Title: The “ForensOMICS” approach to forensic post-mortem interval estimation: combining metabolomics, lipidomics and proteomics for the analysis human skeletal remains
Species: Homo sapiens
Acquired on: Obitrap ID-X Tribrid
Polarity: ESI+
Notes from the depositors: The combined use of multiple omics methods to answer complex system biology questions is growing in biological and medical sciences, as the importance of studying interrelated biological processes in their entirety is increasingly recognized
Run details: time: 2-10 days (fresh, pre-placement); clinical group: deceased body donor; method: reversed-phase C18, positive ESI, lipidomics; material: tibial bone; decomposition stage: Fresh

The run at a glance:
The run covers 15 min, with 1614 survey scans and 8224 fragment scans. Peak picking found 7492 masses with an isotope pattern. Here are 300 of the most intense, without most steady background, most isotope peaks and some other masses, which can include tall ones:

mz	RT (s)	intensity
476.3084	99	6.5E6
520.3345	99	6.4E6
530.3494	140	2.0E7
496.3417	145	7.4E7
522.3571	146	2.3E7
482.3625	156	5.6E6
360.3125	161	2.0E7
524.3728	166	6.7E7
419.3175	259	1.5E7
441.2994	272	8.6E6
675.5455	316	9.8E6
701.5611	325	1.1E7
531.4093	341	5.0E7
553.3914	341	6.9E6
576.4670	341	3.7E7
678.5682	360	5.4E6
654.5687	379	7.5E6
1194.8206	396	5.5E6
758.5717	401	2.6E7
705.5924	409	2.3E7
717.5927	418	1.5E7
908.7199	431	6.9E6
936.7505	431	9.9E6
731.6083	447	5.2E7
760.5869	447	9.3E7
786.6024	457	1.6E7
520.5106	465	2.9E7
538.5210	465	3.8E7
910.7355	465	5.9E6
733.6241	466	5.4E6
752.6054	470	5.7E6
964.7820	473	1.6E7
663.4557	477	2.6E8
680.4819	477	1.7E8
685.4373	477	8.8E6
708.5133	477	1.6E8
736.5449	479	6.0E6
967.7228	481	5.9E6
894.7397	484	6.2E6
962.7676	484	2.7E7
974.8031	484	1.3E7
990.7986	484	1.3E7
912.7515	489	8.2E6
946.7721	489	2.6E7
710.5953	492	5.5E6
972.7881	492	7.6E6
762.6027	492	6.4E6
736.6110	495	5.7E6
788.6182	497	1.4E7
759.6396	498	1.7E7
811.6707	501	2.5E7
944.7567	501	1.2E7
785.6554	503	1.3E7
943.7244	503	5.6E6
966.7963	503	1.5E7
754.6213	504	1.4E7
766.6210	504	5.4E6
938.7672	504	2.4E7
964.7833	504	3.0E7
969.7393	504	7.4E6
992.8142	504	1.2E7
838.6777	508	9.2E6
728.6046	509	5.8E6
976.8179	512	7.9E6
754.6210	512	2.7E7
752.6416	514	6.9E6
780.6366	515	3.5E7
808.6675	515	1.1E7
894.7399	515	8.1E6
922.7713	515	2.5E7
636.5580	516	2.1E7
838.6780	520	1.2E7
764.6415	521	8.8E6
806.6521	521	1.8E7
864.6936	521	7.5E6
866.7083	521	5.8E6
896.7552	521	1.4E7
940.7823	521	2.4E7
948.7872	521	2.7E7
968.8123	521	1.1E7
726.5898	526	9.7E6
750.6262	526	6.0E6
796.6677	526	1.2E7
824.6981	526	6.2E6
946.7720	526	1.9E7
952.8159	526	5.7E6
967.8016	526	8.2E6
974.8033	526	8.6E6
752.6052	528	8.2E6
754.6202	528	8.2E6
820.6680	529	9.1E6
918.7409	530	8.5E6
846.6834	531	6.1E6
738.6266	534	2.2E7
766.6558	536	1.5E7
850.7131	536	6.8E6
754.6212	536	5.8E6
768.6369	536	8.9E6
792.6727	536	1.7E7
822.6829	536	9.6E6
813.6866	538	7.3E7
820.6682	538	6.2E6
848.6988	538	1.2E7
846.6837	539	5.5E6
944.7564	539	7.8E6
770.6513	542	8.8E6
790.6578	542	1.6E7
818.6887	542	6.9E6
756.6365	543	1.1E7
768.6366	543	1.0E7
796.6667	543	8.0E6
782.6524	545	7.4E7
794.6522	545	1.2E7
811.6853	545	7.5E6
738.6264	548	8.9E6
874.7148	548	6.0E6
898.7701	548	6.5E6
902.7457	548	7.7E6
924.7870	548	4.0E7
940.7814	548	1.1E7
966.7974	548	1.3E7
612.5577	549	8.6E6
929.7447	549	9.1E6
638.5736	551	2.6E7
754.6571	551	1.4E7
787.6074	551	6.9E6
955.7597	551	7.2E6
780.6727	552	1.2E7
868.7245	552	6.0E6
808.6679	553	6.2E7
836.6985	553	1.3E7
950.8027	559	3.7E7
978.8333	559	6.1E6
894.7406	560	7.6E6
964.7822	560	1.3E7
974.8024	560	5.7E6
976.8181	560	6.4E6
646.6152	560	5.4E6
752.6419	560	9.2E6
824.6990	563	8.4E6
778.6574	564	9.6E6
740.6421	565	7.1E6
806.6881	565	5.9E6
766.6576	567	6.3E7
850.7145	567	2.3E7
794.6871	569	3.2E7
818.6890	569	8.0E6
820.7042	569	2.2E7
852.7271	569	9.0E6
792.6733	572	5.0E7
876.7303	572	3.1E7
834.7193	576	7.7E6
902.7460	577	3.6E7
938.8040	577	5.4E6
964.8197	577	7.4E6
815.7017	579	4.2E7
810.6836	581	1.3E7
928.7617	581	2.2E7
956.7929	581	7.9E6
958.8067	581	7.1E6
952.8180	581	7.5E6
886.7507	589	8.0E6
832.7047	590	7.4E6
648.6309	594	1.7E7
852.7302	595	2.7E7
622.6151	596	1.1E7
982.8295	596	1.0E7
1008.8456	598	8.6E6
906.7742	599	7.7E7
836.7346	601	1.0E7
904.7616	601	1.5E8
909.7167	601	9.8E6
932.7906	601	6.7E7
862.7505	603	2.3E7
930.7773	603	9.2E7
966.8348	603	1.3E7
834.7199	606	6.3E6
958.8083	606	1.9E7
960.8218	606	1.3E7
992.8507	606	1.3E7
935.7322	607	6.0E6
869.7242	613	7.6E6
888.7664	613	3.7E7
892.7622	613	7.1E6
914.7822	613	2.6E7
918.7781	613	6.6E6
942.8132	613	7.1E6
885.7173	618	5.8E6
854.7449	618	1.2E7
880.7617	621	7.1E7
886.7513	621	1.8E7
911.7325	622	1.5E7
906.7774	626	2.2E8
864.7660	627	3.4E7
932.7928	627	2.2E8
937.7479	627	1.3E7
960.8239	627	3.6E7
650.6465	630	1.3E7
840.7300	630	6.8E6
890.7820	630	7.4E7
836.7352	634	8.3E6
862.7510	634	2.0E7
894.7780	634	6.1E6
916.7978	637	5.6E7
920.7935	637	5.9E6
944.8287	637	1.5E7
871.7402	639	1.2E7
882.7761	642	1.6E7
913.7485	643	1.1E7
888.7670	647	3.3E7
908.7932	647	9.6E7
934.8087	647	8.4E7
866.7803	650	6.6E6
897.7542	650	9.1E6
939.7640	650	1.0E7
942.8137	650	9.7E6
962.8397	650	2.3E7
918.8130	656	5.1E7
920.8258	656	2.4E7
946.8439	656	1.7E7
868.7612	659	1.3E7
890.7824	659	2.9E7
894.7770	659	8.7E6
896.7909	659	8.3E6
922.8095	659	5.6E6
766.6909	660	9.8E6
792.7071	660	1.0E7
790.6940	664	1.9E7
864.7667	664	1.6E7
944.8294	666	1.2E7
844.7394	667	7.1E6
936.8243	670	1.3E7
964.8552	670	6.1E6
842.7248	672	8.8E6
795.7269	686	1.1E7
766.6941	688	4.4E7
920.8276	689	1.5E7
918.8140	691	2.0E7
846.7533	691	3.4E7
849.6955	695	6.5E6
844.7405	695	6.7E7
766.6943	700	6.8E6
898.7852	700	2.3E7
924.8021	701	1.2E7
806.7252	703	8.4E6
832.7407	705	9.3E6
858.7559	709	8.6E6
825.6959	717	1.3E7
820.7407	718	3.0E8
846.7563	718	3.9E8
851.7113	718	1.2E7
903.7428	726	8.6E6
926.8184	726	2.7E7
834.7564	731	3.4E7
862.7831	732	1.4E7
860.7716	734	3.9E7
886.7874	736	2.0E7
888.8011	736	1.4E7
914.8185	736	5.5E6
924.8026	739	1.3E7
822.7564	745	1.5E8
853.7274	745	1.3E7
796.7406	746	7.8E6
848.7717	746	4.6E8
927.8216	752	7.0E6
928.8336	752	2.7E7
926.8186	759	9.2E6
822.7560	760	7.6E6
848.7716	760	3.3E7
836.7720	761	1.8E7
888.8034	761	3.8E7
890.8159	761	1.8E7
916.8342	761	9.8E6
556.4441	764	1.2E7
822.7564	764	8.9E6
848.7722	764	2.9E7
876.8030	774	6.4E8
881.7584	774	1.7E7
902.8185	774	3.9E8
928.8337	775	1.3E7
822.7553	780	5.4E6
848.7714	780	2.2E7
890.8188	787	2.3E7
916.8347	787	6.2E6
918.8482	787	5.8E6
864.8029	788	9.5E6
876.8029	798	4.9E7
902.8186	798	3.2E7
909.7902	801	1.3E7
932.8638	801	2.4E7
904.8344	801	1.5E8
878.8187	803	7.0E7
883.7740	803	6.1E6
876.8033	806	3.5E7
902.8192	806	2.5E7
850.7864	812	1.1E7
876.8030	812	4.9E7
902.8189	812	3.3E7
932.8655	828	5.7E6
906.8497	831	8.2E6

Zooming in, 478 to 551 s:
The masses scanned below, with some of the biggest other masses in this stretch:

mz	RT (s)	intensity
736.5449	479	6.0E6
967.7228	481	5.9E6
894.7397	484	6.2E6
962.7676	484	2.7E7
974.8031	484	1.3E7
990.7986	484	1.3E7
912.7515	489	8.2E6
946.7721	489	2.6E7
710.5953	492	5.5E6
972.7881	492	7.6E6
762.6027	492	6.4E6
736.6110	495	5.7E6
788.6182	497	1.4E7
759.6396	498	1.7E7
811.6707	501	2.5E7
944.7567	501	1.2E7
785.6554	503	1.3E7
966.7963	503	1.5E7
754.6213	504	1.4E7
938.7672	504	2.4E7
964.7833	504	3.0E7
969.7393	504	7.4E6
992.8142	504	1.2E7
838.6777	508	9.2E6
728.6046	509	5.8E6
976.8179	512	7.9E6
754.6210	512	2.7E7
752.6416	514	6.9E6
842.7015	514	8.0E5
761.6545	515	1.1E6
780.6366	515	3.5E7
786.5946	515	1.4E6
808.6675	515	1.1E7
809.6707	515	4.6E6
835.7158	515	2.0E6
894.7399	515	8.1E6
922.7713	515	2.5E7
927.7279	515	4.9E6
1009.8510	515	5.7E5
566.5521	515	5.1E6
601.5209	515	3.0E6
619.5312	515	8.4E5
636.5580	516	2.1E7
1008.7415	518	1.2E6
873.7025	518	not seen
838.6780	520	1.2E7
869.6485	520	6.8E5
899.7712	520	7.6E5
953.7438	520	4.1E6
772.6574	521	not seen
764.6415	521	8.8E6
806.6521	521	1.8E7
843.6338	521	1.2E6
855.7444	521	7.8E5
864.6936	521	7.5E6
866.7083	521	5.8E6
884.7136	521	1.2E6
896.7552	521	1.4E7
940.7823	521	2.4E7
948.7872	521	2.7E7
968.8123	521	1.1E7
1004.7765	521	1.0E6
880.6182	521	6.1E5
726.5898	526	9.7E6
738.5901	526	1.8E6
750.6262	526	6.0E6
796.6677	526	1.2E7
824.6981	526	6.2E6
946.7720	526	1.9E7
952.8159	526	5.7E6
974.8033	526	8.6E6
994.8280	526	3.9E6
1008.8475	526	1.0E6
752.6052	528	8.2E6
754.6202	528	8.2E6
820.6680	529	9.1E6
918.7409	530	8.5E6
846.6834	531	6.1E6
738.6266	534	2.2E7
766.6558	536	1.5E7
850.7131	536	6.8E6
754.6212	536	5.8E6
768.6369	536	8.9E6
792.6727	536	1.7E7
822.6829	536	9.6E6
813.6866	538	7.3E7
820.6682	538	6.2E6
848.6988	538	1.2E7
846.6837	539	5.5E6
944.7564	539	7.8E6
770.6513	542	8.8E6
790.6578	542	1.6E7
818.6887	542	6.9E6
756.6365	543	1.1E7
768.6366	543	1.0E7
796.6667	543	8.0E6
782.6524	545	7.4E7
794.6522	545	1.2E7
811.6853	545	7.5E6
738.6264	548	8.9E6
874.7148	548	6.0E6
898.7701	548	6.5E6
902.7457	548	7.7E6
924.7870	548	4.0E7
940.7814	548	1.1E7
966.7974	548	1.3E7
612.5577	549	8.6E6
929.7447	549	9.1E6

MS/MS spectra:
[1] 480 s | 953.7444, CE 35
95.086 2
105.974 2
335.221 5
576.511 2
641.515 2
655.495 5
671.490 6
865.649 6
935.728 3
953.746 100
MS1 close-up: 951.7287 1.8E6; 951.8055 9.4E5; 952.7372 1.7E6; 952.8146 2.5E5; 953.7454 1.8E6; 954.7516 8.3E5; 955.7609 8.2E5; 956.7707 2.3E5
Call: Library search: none. Formula: undetermined. By mass alone: 95.086 C7H11+.

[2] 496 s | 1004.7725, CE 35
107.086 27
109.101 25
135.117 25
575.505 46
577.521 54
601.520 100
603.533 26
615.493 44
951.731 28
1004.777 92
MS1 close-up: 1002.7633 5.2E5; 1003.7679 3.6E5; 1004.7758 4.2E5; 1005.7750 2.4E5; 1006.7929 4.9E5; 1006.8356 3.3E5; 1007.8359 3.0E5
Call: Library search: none. Formula: undetermined. By mass alone: 135.117 C10H15+, 109.101 C8H13+, 107.086 C8H11+.

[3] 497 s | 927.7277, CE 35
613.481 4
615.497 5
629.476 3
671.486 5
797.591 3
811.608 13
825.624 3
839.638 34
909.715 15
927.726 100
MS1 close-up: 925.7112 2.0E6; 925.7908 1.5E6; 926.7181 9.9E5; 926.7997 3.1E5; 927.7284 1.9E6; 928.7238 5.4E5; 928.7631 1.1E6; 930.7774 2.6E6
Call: C55H100NaO9+; most likely C55H100O9 as [M+Na]+. No structure assigned. (p = 0.76). Likely class: Glycerolipids.
Peaks:
  927.726 = C55H100NaO9+ (precursor)
  909.715 = C55H98NaO8+ loss of H2O
  839.638 = C50H88NaO8+ loss of C5H12O
  825.624 = C49H86NaO8+
  811.608 = C48H84NaO8+
  797.591 = C47H82NaO8+
  671.486 = C39H68NaO7+

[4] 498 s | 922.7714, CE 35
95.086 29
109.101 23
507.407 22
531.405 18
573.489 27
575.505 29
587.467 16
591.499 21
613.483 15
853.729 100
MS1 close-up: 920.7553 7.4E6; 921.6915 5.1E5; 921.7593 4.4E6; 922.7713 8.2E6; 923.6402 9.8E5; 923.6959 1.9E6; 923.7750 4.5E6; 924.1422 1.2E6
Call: Appears at about the same time as scan 3, and together they fit one molecule, C55H100O9, as [M+Na]+ there and [M+NH4]+ here. So this ion is probably C55H104NO9+.
Peaks:
  591.499 = C37H67O5+
  575.505 = C37H67O4+
  573.489 = C37H65O4+
  507.407 = C31H55O5+
  109.101 = C8H13+
  95.086 = C7H11+

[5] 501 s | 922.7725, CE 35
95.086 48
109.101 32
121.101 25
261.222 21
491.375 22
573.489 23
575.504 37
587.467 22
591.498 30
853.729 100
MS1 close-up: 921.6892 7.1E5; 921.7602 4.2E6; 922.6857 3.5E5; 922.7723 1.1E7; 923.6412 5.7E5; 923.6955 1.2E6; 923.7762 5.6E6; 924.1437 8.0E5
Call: Appears at about the same time as scan 3, and together they fit one molecule, C55H100O9, as [M+Na]+ there and [M+NH4]+ here. That would make the ion C55H104NO9+.
Peaks:
  591.498 = C37H67O5+
  575.504 = C37H67O4+
  573.489 = C37H65O4+
  491.375 = C30H51O5+
  261.222 = C18H29O+
  121.101 = C9H13+
  109.101 = C8H13+
  95.086 = C7H11+

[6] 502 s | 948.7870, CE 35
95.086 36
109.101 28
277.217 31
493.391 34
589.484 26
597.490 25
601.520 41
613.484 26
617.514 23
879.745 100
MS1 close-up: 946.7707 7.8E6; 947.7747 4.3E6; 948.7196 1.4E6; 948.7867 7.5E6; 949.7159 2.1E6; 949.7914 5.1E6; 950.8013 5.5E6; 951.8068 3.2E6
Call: Ion formula probably C57H106NO9+. (p = 0.69).
Peaks:
  617.514 = C39H69O5+
  601.520 = C39H69O4+
  589.484 = C37H65O5+
  493.391 = C30H53O5+
  277.217 = C18H29O2+
  109.101 = C8H13+
  95.086 = C7H11+

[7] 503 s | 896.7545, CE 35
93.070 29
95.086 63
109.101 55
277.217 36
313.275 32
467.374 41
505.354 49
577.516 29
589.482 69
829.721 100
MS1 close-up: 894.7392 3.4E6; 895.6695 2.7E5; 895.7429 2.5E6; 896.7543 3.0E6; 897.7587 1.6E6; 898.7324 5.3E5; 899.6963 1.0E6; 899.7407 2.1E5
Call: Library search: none. Formula: undetermined. By mass alone: 109.101 C8H13+, 95.086 C7H11+, 93.070 C7H9+.

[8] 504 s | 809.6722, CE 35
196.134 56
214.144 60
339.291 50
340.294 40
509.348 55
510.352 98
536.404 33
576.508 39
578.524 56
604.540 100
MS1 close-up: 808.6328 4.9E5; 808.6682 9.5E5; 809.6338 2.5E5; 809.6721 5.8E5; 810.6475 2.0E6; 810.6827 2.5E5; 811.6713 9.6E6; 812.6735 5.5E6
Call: Ion formula probably C48H90NO8+. What was isolated is the M+1 isotope of that ion.

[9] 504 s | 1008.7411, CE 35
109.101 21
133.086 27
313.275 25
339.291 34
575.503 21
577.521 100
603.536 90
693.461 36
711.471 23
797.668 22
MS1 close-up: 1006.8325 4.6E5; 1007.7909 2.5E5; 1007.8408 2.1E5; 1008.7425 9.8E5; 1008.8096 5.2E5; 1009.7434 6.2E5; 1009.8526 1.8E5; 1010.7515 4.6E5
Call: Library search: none. Formula: undetermined. By mass alone: 109.101 C8H13+.

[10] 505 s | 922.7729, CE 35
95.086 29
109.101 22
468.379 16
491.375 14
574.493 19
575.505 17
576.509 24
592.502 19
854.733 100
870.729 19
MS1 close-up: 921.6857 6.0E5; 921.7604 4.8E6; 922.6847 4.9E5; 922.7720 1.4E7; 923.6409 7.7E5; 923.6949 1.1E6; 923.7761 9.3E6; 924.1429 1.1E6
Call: Elutes with scan 3, and together they fit one molecule, C55H100O9, as [M+Na]+ there and [M+NH4]+ here. That would make the ion C55H104NO9+.

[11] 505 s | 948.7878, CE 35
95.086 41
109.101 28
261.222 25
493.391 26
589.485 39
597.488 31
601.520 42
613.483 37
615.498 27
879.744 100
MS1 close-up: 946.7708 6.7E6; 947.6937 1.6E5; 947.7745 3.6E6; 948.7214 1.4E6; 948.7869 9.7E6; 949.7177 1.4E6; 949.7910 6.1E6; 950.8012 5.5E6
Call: Ion formula probably C57H106NO9+. (p = 0.69).
Peaks:
  615.498 = C39H67O5+
  601.520 = C39H69O4+
  589.485 = C37H65O5+
  493.391 = C30H53O5+
  261.222 = C18H29O+
  109.101 = C8H13+
  95.086 = C7H11+

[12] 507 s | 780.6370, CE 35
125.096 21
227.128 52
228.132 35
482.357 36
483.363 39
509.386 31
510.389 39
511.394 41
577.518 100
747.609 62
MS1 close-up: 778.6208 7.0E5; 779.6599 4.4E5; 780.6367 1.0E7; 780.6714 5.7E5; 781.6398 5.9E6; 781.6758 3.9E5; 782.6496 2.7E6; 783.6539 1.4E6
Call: Ion formula probably C46H86NO8+.
Peaks:
  577.518 = C37H69O4+
  509.386 = C30H53O6+
  227.128 = C12H19O4+
  125.096 = C8H13O+

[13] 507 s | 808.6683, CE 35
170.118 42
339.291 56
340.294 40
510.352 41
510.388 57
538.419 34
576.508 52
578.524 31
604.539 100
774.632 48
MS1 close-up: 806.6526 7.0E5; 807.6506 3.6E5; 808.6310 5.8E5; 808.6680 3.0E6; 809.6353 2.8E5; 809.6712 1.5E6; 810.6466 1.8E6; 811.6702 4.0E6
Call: Ion formula probably C48H90NO8+.

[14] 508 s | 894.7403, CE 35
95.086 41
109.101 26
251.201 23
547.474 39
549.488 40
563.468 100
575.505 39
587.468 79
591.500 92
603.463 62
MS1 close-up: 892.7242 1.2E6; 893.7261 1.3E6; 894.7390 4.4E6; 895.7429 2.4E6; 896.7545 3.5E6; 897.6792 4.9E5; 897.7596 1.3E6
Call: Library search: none. Formula: undetermined. By mass alone: 109.101 C8H13+, 95.086 C7H11+.

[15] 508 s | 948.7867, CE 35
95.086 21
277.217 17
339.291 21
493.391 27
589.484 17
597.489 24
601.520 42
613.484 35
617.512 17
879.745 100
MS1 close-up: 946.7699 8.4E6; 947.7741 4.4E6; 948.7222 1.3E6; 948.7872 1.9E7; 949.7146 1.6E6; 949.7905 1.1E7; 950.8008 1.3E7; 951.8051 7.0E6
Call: Ion formula probably C57H106NO9+. (p = 0.69).
Peaks:
  601.520 = C39H69O4+
  589.484 = C37H65O5+
  493.391 = C30H53O5+
  339.291 = C21H39O3+
  277.217 = C18H29O2+
  95.086 = C7H11+

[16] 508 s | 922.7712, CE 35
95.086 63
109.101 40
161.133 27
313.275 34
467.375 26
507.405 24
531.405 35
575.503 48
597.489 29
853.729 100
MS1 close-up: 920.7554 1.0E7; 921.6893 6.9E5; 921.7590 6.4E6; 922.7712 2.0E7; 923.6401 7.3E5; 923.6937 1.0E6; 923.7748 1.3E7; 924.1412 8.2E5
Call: Elutes with scan 3, and together they fit one molecule, C55H100O9, as [M+Na]+ there and [M+NH4]+ here. So this ion is probably C55H104NO9+.
Peaks:
  575.503 = C37H67O4+
  507.405 = C31H55O5+
  467.375 = C28H51O5+
  313.275 = C19H37O3+
  161.133 = C12H17+
  109.101 = C8H13+
  95.086 = C7H11+

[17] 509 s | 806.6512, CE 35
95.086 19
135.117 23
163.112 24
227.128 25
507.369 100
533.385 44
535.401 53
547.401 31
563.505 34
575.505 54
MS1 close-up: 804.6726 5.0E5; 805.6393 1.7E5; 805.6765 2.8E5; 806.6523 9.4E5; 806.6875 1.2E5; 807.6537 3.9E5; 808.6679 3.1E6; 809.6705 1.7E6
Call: Ion formula probably C48H88NO8+.
Peaks:
  575.505 = C37H67O4+
  563.505 = C36H67O4+
  547.401 = C33H55O6+
  535.401 = C32H55O6+
  533.385 = C32H53O6+
  507.369 = C30H51O6+
  227.128 = C12H19O4+
  163.112 = C11H15O+
  135.117 = C10H15+
  95.086 = C7H11+

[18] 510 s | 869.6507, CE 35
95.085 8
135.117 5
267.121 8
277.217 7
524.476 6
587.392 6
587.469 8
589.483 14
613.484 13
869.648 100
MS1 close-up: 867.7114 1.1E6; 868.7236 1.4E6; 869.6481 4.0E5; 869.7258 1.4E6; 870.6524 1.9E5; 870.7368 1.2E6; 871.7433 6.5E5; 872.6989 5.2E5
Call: C51H90NaO9+; most likely C51H90O9 as [M+Na]+. No structure assigned. (p = 0.81) Likely class: Glycerolipids. The spectrum may be mixed.
Peaks:
  869.648 = C51H90NaO9+ (precursor)
  613.484 = C39H65O5+
  587.469 = C37H63O5+
  587.392 = C33H56NaO7+
  277.217 = C18H29O2+
  267.121 = C12H20NaO5+
  135.117 = C10H15+
  95.085 = C7H11+

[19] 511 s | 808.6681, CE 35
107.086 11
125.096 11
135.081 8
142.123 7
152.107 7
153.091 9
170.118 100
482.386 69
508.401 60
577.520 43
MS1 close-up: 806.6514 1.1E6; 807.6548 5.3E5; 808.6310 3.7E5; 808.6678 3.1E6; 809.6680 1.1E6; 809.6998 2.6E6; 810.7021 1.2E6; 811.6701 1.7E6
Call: Ion formula probably C48H90NO8+. (p = 0.55).
Peaks:
  577.520 = C37H69O4+
  508.401 = C30H54NO5+
  482.386 = C28H52NO5+
  170.118 = C9H16NO2+
  153.091 = C9H13O2+
  152.107 = C9H14NO+
  142.123 = C8H16NO+
  135.081 = C9H11O+
  125.096 = C8H13O+
  107.086 = C8H11+

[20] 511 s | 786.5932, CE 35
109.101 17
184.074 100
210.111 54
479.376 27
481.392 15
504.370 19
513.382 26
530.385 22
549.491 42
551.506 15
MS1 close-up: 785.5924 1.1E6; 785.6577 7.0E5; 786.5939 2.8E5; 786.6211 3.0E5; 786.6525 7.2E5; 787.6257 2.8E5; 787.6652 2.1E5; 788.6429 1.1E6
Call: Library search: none. Formula: undetermined. By mass alone: 109.101 C8H13+. The spectrum may be mixed.

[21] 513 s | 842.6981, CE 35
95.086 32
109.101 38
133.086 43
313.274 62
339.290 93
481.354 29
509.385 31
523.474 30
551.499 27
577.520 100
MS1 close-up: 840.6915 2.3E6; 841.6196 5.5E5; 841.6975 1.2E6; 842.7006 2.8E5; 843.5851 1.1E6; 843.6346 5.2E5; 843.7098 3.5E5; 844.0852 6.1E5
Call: Ion formula probably C49H97NO7P+. This scan alone may not settle the call. (p = 0.71).
Peaks:
  577.520 = C37H69O4+
  523.474 = C33H63O4+
  339.290 = C21H39O3+
  313.274 = C19H37O3+
  109.101 = C8H13+
  95.086 = C7H11+

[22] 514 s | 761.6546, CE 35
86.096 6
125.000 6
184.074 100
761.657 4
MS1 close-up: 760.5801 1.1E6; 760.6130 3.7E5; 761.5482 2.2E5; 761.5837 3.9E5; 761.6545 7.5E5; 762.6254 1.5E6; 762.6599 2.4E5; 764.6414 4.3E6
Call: [M+H]+ of SM 38:0;O2, C43H89N2O6P (rule-based lipid annotation).
Peaks:
  761.657 = C43H90N2O6P+ (precursor)
  184.074 = C5H15NO4P+
  125.000 = C2H6O4P+
  86.096 = C5H12N+

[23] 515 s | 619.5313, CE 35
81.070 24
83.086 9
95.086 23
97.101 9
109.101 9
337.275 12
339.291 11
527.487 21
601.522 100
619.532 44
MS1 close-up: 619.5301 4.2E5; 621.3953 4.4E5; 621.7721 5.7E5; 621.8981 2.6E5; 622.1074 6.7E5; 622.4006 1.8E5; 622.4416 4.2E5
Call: The ion is C39H71O5+. (p = 0.96).
Peaks:
  619.532 = C39H71O5+ (precursor)
  601.522 = C39H69O4+ loss of H2O
  337.275 = C21H37O3+
  109.101 = C8H13+
  97.101 = C7H13+
  95.086 = C7H11+
  83.086 = C6H11+
  81.070 = C6H9+

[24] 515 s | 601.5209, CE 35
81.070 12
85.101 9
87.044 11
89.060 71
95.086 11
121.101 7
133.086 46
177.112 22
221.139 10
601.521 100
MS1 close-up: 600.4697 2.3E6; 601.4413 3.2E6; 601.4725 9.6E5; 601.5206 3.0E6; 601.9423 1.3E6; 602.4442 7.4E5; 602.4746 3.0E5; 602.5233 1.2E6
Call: This mass peaks at the same time as that of scan 6, which has this ion among its fragments, so it may be a piece formed before the scan. Without that clue: The ion is C39H69O4+. Another ion of the same compound would help confirm this. (p = 0.91).
Peaks:
  601.521 = C39H69O4+ (precursor)
  121.101 = C9H13+
  95.086 = C7H11+
  87.044 = C4H7O2+
  85.101 = C6H13+
  81.070 = C6H9+

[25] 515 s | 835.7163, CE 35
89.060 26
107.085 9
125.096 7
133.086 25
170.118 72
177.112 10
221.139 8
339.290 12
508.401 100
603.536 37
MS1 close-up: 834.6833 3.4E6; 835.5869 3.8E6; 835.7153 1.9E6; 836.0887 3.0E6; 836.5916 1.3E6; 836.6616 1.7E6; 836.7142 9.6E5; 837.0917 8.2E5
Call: Ion formula probably C50H95N2O7+. (p = 0.55) The spectrum may be mixed.
Peaks:
  603.536 = C39H71O4+
  508.401 = C30H54NO5+
  339.290 = C21H39O3+
  170.118 = C9H16NO2+
  125.096 = C8H13O+
  107.085 = C8H11+

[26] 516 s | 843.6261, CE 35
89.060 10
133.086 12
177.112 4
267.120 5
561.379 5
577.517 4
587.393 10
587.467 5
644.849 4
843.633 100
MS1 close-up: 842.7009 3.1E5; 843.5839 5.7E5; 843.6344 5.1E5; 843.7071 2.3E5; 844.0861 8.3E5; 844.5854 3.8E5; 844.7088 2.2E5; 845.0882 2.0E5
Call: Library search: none. Formula: undetermined. By mass alone: 89.060 C4H9O2+. Often a marker: 89.060 (polyethylene glycol unit); isomers are possible. The spectrum may be mixed.

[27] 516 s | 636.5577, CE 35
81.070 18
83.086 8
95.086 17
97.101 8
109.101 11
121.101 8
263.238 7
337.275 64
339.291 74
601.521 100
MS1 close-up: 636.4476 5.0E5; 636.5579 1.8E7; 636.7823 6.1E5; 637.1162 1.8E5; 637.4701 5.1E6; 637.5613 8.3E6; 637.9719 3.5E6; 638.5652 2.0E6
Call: diacylglycerol; DG 18:1_18:2; C39H70O5; [M+NH4]+.
Peaks:
  601.521 = C39H69O4+ loss of H2O + NH3
  339.291 = C21H39O3+
  337.275 = C21H37O3+
  263.238 = C18H31O+
  121.101 = C9H13+
  109.101 = C8H13+
  97.101 = C7H13+
  95.086 = C7H11+
  83.086 = C6H11+
  81.070 = C6H9+

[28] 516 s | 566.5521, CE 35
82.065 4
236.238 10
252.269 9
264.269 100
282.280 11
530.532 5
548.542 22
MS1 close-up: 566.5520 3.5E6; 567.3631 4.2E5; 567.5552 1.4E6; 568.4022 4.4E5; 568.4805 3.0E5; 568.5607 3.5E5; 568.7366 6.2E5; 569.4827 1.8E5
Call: Fragments are those of a ceramide. Mass fits Cer 18:1;O2/18:0, C36H71NO3, as [M+H]+.
Peaks:
  548.542 = C36H70NO2+ loss of H2O
  530.532 = C36H68NO+ loss of 2 H2O
  282.280 = C18H36NO+
  264.269 = C18H34N+
  252.269 = C17H34N+
  236.238 = C16H30N+
  82.065 = C5H8N+

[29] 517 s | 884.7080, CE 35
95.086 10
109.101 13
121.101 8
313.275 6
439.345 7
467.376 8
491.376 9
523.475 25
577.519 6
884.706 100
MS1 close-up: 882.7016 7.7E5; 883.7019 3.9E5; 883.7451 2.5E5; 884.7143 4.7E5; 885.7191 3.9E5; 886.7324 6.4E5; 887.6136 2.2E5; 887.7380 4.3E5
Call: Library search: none. Formula: undetermined. By mass alone: 121.101 C9H13+, 109.101 C8H13+, 95.086 C7H11+.

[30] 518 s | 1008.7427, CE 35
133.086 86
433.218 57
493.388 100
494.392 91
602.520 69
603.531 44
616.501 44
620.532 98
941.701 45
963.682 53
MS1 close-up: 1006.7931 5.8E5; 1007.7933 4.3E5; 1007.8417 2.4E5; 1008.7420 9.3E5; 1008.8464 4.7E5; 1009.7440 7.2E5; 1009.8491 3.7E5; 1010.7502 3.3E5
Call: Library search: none. Formula: undetermined. Precursor loses C2H7N to 963.682.

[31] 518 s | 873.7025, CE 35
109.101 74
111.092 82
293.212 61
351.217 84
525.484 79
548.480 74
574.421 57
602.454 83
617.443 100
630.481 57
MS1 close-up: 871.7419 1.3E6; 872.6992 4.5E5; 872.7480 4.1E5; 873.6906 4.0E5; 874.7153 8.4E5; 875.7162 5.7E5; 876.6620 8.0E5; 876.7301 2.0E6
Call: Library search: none. Formula: undetermined. By mass alone: 111.092 C6H11N2+, 109.101 C8H13+.

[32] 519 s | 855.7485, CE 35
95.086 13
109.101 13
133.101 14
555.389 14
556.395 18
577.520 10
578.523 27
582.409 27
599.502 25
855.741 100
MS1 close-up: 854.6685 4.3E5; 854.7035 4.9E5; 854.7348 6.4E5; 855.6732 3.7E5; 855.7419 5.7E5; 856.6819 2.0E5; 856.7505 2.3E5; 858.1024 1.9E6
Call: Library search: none. Formula: undetermined. By mass alone: 109.101 C8H13+, 95.086 C7H11+.

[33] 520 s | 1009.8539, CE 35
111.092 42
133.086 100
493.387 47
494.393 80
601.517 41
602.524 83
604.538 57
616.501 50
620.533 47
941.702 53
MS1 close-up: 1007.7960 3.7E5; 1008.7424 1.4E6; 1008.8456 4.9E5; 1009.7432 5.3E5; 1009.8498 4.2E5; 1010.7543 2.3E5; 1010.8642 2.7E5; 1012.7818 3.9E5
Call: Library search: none. Formula: undetermined. By mass alone: 111.092 C6H11N2+. The spectrum may be mixed.

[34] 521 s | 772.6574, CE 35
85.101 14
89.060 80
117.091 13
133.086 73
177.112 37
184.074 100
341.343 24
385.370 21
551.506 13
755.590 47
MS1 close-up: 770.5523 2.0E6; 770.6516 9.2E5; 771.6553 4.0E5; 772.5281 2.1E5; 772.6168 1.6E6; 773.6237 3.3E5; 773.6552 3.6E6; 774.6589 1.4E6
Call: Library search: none. Formula: undetermined. By mass alone: 117.091 C6H13O2+, 89.060 C4H9O2+, 85.101 C6H13+. Often a marker: 89.060 (polyethylene glycol unit); isomers are possible.

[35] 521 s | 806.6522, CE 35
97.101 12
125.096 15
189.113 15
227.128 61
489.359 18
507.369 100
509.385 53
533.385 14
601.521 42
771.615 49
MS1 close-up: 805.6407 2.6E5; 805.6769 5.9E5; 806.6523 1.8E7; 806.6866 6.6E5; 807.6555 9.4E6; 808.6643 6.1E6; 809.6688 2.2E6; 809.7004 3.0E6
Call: Ion formula probably C48H88NO8+.
Peaks:
  771.615 = C48H83O7+ loss of H2O + NH3
  601.521 = C39H69O4+
  533.385 = C32H53O6+
  509.385 = C30H53O6+
  507.369 = C30H51O6+
  489.359 = C30H49O5+
  227.128 = C12H19O4+
  189.113 = C9H17O4+
  125.096 = C8H13O+
  97.101 = C7H13+

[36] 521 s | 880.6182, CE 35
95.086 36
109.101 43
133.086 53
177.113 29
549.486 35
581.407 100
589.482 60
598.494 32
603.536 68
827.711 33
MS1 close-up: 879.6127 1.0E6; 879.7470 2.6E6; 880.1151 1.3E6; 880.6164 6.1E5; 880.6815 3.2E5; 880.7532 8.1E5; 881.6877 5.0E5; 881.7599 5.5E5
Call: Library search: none. Formula: undetermined. By mass alone: 109.101 C8H13+, 95.086 C7H11+. The spectrum may be mixed.

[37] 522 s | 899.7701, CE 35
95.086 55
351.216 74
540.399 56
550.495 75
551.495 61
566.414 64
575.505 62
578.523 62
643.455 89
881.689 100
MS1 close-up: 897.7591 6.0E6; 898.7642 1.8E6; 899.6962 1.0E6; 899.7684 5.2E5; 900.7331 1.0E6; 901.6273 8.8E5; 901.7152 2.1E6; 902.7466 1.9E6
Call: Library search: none. Formula: undetermined. By mass alone: 95.086 C7H11+. The spectrum may be mixed.

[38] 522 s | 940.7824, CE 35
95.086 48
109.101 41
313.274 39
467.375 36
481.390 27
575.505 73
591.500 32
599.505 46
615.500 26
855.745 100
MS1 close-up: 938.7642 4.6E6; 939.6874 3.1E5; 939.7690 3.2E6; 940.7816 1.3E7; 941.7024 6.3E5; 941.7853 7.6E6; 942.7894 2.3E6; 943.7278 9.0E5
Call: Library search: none. Formula: undetermined. By mass alone: 109.101 C8H13+, 95.086 C7H11+.

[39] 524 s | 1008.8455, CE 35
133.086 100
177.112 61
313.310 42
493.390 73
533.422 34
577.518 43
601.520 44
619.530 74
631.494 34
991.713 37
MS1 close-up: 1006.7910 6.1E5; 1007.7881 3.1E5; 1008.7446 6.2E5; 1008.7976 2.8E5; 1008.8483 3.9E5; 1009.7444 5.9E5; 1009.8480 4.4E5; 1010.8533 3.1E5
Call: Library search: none. Formula: undetermined. The spectrum may be mixed.

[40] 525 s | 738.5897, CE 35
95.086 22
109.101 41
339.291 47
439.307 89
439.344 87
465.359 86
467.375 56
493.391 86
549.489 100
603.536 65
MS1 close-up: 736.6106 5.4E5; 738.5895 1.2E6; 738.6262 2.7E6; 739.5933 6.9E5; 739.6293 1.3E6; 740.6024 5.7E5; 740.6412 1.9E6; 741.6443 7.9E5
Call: Ion formula probably C43H80NO8+.
Peaks:
  603.536 = C39H71O4+
  549.489 = C35H65O4+
  493.391 = C30H53O5+
  467.375 = C28H51O5+
  465.359 = C28H49O5+
  439.344 = C26H47O5+
  439.307 = C25H43O6+
  339.291 = C21H39O3+
  109.101 = C8H13+
  95.086 = C7H11+

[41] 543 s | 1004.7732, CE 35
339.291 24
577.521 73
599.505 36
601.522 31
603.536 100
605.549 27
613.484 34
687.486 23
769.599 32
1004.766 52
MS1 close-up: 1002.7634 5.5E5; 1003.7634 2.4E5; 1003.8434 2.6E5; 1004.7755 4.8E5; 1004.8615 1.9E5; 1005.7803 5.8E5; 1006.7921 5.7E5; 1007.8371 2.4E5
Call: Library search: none. Formula: undetermined.

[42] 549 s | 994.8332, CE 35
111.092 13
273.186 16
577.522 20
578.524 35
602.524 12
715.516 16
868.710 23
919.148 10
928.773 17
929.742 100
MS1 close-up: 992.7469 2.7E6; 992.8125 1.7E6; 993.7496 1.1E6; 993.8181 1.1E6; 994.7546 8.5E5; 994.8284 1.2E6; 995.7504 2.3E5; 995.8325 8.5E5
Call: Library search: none. Formula: undetermined. By mass alone: 111.092 C6H11N2+.

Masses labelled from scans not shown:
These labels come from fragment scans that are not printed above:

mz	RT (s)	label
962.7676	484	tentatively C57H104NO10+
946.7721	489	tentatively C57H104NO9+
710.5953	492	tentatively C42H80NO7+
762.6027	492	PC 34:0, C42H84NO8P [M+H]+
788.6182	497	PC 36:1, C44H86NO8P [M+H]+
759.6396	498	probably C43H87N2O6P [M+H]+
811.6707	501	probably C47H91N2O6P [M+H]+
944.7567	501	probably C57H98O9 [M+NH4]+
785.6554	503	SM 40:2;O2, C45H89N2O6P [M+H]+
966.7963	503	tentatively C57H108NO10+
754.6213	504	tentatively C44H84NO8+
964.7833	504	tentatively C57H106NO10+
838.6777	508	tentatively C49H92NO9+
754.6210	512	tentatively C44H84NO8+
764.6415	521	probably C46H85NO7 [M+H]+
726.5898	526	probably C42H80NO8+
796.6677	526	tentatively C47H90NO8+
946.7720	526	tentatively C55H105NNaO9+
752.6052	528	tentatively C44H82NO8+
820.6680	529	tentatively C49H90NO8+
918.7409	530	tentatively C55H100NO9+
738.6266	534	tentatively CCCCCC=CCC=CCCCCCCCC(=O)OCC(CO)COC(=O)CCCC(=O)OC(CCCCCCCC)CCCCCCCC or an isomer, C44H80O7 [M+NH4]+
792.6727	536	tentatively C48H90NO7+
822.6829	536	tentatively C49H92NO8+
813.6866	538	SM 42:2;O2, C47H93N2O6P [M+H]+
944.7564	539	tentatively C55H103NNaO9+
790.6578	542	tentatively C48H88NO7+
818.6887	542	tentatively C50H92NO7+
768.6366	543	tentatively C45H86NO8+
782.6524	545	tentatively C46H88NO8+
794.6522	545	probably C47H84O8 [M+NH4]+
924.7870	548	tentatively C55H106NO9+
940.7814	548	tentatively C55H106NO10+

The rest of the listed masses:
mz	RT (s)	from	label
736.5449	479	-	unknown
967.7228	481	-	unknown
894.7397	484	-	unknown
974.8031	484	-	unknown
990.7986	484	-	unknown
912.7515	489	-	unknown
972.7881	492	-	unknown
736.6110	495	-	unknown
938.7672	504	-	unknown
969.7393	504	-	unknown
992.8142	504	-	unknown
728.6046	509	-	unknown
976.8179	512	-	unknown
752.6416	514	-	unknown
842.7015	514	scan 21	tentatively C49H97NO7P+
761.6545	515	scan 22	SM 38:0;O2, C43H89N2O6P [M+H]+
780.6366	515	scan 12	tentatively C46H86NO8+
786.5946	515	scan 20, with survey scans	probably an isotope peak of 785.5922
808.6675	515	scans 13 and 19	tentatively C48H90NO8+
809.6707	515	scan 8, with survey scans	probably an isotope peak of 808.6675
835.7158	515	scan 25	tentatively C50H95N2O7+ (the spectrum may be mixed)
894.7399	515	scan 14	unknown
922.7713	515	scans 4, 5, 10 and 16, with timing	probably [M+NH4]+ of the molecule that gives 927.7279 (C55H100O9)
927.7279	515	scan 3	probably C55H100O9 [M+Na]+
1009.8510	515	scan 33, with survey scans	probably an isotope peak of 1008.8461
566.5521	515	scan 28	Cer 18:1;O2/18:0, C36H71NO3 [M+H]+
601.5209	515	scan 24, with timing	C39H69O4+, probably an in-source fragment of the molecule that gives 636.5580 (DG 18:1_18:2)
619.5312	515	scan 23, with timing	probably [M+H]+ of the molecule that gives 636.5580 (DG 18:1_18:2)
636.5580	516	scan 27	DG 18:1_18:2, C39H70O5 [M+NH4]+
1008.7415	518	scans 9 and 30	unknown
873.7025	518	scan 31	unknown
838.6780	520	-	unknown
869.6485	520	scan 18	probably C51H90O9 [M+Na]+ (the spectrum may be mixed)
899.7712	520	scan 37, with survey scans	probably an isotope peak of 896.7552
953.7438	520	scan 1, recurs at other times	unknown (perhaps background, or a peak's tail)
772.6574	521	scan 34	unknown
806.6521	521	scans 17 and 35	tentatively C48H88NO8+
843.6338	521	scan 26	unknown
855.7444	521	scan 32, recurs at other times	unknown (perhaps background, or a peak's tail)
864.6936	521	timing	probably [M+NH4]+ of the molecule that gives 869.6485 (C51H90O9)
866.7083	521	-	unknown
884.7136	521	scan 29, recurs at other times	unknown (perhaps background, or a peak's tail)
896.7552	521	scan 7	unknown
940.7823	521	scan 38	unknown
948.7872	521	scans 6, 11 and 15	tentatively C57H106NO9+
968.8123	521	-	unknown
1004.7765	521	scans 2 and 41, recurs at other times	unknown (perhaps background, or a peak's tail)
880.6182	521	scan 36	unknown
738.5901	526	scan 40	tentatively C43H80NO8+
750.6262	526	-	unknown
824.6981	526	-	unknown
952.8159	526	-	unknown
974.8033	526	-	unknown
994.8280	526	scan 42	unknown
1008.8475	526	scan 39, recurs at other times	unknown (perhaps background, or a peak's tail)
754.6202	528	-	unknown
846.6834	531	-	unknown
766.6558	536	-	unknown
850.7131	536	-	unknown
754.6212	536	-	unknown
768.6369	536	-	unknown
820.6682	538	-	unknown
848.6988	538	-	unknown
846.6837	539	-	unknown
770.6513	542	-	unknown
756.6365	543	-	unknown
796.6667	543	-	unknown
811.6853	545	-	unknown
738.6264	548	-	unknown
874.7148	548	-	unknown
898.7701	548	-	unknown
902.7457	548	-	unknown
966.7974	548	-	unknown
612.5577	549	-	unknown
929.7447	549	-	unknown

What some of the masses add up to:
- At 515 s, 2 masses probably come from one molecule, C55H100O9: 927.7279 [M+Na]+ and 922.7713 [M+NH4]+.
- At 516 s, 3 masses probably come from one molecule, DG 18:1_18:2 (C39H70O5): 636.5580 [M+NH4]+, 619.5312 [M+H]+ and 601.5209 fragment.
- At 520 s, 2 masses probably come from one molecule, C51H90O9: 869.6485 [M+Na]+ and 864.6936 [M+NH4]+.